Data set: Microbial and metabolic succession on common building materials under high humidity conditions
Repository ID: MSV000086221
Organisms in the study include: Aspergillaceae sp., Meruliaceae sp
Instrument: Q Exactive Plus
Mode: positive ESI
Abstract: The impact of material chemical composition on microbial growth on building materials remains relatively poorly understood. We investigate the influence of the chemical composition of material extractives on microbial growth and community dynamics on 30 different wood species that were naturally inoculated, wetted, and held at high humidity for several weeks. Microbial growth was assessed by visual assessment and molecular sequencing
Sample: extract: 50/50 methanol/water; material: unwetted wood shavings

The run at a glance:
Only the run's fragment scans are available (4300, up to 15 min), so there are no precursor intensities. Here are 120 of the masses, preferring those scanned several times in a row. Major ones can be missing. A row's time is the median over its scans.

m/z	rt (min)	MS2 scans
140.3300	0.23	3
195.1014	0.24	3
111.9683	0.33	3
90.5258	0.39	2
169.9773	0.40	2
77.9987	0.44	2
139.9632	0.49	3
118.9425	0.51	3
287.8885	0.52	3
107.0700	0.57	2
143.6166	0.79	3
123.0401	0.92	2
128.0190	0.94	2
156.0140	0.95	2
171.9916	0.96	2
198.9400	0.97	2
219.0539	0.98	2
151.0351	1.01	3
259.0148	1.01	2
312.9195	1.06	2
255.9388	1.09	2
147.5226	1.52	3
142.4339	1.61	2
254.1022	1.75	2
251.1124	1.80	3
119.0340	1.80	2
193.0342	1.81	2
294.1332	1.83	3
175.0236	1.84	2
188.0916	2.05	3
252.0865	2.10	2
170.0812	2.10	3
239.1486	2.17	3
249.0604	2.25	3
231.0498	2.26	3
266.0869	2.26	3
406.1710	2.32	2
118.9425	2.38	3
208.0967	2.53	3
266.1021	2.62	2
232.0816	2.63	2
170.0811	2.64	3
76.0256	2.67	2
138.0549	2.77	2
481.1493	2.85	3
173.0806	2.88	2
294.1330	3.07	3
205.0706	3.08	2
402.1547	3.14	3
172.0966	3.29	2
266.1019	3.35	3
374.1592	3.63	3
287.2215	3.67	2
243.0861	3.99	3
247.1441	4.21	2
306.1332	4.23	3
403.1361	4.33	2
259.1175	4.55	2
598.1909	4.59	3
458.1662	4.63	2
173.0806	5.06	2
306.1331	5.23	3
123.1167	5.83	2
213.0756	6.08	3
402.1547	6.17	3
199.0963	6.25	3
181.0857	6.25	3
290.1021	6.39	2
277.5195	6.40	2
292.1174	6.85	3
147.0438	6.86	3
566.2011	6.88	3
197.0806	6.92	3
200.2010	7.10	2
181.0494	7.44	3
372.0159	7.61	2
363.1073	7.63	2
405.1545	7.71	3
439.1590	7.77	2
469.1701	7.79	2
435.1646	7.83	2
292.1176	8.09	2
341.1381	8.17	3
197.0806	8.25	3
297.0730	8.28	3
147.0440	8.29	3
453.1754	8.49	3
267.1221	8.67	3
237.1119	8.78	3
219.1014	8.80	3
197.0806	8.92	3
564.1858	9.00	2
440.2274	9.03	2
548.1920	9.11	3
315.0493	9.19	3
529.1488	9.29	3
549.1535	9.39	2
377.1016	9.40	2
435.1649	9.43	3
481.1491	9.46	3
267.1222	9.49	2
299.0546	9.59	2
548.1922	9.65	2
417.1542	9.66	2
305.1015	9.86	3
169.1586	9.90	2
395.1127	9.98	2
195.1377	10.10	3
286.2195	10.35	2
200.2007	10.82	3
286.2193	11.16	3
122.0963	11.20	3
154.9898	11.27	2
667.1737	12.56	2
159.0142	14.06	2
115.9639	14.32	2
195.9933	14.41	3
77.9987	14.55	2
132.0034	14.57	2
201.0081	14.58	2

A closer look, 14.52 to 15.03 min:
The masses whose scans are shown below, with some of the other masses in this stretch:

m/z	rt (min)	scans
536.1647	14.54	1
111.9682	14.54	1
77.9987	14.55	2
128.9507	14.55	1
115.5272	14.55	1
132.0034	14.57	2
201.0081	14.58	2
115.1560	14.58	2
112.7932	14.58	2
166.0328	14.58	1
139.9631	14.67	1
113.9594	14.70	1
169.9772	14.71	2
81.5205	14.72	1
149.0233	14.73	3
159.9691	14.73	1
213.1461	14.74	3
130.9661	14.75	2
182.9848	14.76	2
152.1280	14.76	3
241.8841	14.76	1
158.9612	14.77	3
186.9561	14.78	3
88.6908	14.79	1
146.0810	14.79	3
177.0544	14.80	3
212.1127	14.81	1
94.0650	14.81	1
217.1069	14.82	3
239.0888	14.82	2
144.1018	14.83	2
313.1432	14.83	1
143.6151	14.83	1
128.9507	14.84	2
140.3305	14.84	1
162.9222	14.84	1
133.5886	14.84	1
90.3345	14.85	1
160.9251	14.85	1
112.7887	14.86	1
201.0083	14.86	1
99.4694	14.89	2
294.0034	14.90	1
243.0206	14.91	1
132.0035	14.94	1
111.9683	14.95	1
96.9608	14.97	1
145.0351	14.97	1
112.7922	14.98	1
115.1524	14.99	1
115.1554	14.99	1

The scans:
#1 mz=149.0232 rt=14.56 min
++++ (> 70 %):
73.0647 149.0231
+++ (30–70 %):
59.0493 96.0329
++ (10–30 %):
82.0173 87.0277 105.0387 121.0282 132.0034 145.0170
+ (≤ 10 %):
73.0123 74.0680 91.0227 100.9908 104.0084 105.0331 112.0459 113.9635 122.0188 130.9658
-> Best ion formula, uncertain: C8H5O3+. May be an in-source fragment. Some main peaks are unassigned, so the spectrum may be mixed.

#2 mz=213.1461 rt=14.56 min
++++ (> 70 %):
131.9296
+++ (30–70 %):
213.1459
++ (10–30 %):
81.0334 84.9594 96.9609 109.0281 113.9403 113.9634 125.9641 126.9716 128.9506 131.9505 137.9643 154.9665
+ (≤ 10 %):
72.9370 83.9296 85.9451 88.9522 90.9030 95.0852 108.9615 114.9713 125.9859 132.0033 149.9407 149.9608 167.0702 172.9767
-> Best ion formula, uncertain: C10H22NaO3+. Another ion of the same compound would help confirm this. Some main peaks are unassigned, so the spectrum may be mixed.

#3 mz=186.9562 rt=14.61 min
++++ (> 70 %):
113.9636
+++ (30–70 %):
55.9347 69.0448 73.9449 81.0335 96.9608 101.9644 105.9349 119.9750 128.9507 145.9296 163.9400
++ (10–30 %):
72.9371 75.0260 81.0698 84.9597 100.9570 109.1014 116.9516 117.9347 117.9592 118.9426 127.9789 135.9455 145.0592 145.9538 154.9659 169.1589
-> Reads as inorganic or metal-containing ion.

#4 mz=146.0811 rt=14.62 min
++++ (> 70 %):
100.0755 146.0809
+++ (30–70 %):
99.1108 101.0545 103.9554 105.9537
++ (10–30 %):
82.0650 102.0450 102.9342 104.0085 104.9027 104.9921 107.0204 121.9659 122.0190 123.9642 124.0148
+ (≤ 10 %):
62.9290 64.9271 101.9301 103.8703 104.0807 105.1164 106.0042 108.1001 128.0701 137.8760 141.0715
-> C6H12NO3+; most likely C6H11NO3 as [M+H]+. No structure assigned. Some main peaks are unassigned, so the spectrum may be mixed.

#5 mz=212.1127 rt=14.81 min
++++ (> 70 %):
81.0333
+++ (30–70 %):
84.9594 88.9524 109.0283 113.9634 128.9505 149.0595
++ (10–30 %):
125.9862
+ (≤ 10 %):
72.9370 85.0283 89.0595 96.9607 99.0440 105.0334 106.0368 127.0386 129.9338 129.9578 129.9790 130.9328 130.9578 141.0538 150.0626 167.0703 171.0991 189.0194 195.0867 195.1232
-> [M+NH4]+ of C7H14O6; a weak lead is Quebrachitol, COC1C(O)C(O)C(O)C(O)C1O or something close to it. Some main peaks are unassigned, so the spectrum may be mixed.

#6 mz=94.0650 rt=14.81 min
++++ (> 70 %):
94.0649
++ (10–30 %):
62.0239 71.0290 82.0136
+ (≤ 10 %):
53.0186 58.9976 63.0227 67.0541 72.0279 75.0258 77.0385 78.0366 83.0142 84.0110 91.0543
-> Best ion formula, uncertain: C6H8N+. This spectrum alone may not be enough to confirm it.

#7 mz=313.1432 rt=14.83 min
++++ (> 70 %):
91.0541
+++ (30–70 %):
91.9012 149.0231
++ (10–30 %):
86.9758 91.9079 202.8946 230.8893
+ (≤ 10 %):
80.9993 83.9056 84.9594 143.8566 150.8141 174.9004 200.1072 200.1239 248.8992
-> [M+H]+ of C19H20O4; probably Benzyl butyl phthalate, CCCCOC(=O)c1ccccc1C(=O)OCc1ccccc1 or a near isomer. Likely class: Benzene and substituted derivatives. A better scan would help confirm this.
Peaks:
  91.0541 = C7H7+
  149.0231 = C8H5O3+ (C11H16O lost)

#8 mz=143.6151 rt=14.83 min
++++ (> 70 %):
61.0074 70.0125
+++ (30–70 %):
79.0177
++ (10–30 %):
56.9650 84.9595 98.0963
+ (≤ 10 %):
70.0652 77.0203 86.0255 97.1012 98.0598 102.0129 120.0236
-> Not annotated.

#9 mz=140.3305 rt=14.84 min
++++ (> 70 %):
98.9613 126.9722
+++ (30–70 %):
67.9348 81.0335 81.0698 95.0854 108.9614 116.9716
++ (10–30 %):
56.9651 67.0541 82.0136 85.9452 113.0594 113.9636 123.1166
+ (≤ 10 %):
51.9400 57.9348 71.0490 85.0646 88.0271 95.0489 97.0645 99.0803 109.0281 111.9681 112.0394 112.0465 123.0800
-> Unknown.

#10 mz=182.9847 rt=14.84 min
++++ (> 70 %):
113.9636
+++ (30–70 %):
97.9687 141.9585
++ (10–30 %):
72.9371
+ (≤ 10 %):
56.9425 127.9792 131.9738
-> Reads as inorganic or metal-containing ion.

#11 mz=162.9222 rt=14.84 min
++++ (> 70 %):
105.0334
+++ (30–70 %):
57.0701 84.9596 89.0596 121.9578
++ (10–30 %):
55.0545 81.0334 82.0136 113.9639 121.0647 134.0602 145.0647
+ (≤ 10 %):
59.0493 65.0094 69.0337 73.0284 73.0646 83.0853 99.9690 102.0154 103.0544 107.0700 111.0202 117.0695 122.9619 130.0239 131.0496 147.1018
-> Unassigned.

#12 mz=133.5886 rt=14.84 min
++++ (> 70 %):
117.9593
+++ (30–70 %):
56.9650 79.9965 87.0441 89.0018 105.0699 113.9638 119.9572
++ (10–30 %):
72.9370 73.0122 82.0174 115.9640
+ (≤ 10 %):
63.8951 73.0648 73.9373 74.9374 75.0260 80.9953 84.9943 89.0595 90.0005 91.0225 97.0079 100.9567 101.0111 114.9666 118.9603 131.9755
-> Unassigned.

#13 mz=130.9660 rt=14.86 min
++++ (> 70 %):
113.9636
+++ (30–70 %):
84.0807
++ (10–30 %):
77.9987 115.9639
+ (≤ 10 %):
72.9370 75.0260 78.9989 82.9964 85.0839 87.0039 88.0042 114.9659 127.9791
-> Likely iron adduct ion: FeC2H5NO2+.

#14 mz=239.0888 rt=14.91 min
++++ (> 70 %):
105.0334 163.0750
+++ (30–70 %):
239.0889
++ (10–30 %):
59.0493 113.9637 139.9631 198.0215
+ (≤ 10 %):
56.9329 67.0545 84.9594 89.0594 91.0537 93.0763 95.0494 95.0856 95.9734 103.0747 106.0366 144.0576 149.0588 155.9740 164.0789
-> Tentatively Lactone G (AA-DEG), O=C1CCCCC(=O)OCCOCCO1 (C10H16O5, [M+Na]+). Another ion of the same compound would help confirm this.
Peaks:
  59.0493 = C3H7O+ (C7H9NaO4 lost)
  89.0594 = C4H9O2+ (C6H7NaO3 lost)
  91.0537 = C7H7+
  105.0334 = C7H5O+
  163.0750 = C10H11O2+
  239.0889 = C10H16NaO5+ (precursor)

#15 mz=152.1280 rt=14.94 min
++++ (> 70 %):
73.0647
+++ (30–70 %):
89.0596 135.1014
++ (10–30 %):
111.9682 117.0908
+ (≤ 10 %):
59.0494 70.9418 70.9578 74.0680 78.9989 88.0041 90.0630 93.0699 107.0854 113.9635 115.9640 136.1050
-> [M+NH4]+ of C6H14O3; a weak lead is 2-(2-Ethoxyethoxy)ethanol, CCOCCOCCO or something close to it. Likely class: Organooxygen compounds.
Ranked candidates for C6H14O3 [M+NH4]+:
  2-(2-Ethoxyethoxy)ethanol, CCOCCOCCO, p=0.38
  other, p=0.62
Peaks:
  73.0647 = C4H9O+
  89.0596 = C4H9O2+
  117.0908 = C6H13O2+ (H2O + NH3 lost)
  135.1014 = C6H15O3+ (NH3 lost)

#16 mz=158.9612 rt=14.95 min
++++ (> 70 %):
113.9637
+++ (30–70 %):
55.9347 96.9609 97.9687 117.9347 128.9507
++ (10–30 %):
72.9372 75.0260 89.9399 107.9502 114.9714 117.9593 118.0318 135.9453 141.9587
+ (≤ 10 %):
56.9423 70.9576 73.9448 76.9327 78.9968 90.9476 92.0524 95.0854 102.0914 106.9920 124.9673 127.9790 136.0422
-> Reads as inorganic or metal-containing ion.

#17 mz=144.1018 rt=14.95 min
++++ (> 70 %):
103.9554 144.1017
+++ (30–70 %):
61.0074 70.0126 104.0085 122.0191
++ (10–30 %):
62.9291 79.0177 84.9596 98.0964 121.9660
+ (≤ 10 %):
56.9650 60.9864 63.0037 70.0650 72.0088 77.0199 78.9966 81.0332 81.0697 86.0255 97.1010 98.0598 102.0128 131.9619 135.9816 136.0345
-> Best ion formula, uncertain: C7H14NO2+. This spectrum alone may not be enough to confirm it. Some main peaks are unassigned, so the spectrum may be mixed.

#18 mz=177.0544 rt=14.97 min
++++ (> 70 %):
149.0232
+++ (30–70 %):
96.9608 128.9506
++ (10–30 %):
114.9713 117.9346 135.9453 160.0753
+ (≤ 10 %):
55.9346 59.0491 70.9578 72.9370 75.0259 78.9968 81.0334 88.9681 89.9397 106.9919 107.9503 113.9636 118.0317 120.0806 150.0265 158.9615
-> Tentatively Monoethyl phthalate, CCOC(=O)c1ccccc1C(=O)O (C10H10O4, [M+H-H2O]+). Some main peaks are unassigned, so the spectrum may be mixed.

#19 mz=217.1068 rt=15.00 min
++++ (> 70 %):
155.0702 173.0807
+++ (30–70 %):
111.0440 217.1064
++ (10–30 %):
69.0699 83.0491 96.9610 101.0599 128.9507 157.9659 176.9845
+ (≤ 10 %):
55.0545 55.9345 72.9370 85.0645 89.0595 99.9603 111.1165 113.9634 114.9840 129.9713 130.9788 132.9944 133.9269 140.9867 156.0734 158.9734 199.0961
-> [M+H]+ of C10H16O5; a weak lead is Lactone G (AA-DEG), O=C1CCCCC(=O)OCCOCCO1 or something close to it.
Ranked candidates:
  Lactone G (AA-DEG), O=C1CCCCC(=O)OCCOCCO1 as [M+H]+, p=0.32
  bis(2-hydroxyethyl) hexanedioate, O=C(CCCCC(=O)OCCO)OCCO as [M+H-H2O]+, p=0.07
  6-[2-(2-hydroxyethoxy)ethoxy]-6-oxohexanoic acid, O=C(O)CCCCC(=O)OCCOCCO as [M+H-H2O]+, p=0.06
  other, p=0.55
Peaks:
  55.0545 = C4H7+ (C6H10O5 lost)
  69.0699 = C5H9+ (C5H8O5 lost)
  83.0491 = C5H7O+ (C5H10O4 lost)
  89.0595 = C4H9O2+ (C6H8O3 lost)
  101.0599 = C5H9O2+ (C5H8O3 lost)
  111.0440 = C6H7O2+ (C4H10O3 lost)
  111.1165 = C8H15+ (C2H2O5 lost)
  155.0702 = C8H11O3+ (C2H6O2 lost)
  173.0807 = C8H13O4+ (C2H4O lost)
  199.0961 = C10H15O4+ (H2O lost)
  217.1064 = C10H17O5+ (precursor)

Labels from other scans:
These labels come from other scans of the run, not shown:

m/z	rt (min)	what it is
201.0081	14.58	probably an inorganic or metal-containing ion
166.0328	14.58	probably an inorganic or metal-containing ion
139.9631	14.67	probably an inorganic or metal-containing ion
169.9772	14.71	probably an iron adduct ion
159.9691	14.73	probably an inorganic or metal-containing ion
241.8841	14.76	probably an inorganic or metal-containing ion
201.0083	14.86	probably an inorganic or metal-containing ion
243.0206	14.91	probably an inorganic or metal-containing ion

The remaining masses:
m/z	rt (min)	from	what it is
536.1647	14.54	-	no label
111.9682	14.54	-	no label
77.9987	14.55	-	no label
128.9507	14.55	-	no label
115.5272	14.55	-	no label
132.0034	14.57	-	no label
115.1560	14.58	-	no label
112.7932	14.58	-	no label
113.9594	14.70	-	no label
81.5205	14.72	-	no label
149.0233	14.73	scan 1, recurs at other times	tentatively C8H5O3+ (the spectrum may be mixed) (perhaps background, or a peak's tail)
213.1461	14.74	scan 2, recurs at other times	tentatively C10H22NaO3+ (the spectrum may be mixed) (perhaps background, or a peak's tail)
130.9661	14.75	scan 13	probably an iron adduct ion
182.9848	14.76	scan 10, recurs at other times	probably an inorganic or metal-containing ion (perhaps background, or a peak's tail)
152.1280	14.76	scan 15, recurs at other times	tentatively 2-(2-Ethoxyethoxy)ethanol or an isomer, C6H14O3 [M+NH4]+, usually a lab contaminant (perhaps background, or a peak's tail)
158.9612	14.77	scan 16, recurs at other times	probably an inorganic or metal-containing ion (perhaps background, or a peak's tail)
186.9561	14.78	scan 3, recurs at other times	probably an inorganic or metal-containing ion (perhaps background, or a peak's tail)
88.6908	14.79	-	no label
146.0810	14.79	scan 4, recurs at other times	probably C6H11NO3 [M+H]+ (the spectrum may be mixed) (perhaps background, or a peak's tail)
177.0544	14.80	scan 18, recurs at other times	tentatively Monoethyl phthalate, C10H10O4 [M+H-H2O]+ (the spectrum may be mixed), usually a lab contaminant (perhaps background, or a peak's tail)
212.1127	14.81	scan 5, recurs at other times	tentatively Quebrachitol or an isomer, C7H14O6 [M+NH4]+ (the spectrum may be mixed) (perhaps background, or a peak's tail)
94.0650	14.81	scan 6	tentatively C6H8N+
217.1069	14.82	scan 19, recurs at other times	tentatively Lactone G (AA-DEG) or an isomer, C10H16O5 [M+H]+, usually a lab contaminant (perhaps background, or a peak's tail)
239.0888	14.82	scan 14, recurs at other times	tentatively Lactone G (AA-DEG), C10H16O5 [M+Na]+, usually a lab contaminant (perhaps background, or a peak's tail)
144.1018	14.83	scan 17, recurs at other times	tentatively C7H14NO2+ (the spectrum may be mixed) (perhaps background, or a peak's tail)
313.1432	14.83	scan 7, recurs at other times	likely Benzyl butyl phthalate or an isomer, C19H20O4 [M+H]+, usually a lab contaminant (perhaps background, or a peak's tail)
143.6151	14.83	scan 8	no label
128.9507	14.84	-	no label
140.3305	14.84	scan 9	no label
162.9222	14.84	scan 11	no label
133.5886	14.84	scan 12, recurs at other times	no label (perhaps background, or a peak's tail)
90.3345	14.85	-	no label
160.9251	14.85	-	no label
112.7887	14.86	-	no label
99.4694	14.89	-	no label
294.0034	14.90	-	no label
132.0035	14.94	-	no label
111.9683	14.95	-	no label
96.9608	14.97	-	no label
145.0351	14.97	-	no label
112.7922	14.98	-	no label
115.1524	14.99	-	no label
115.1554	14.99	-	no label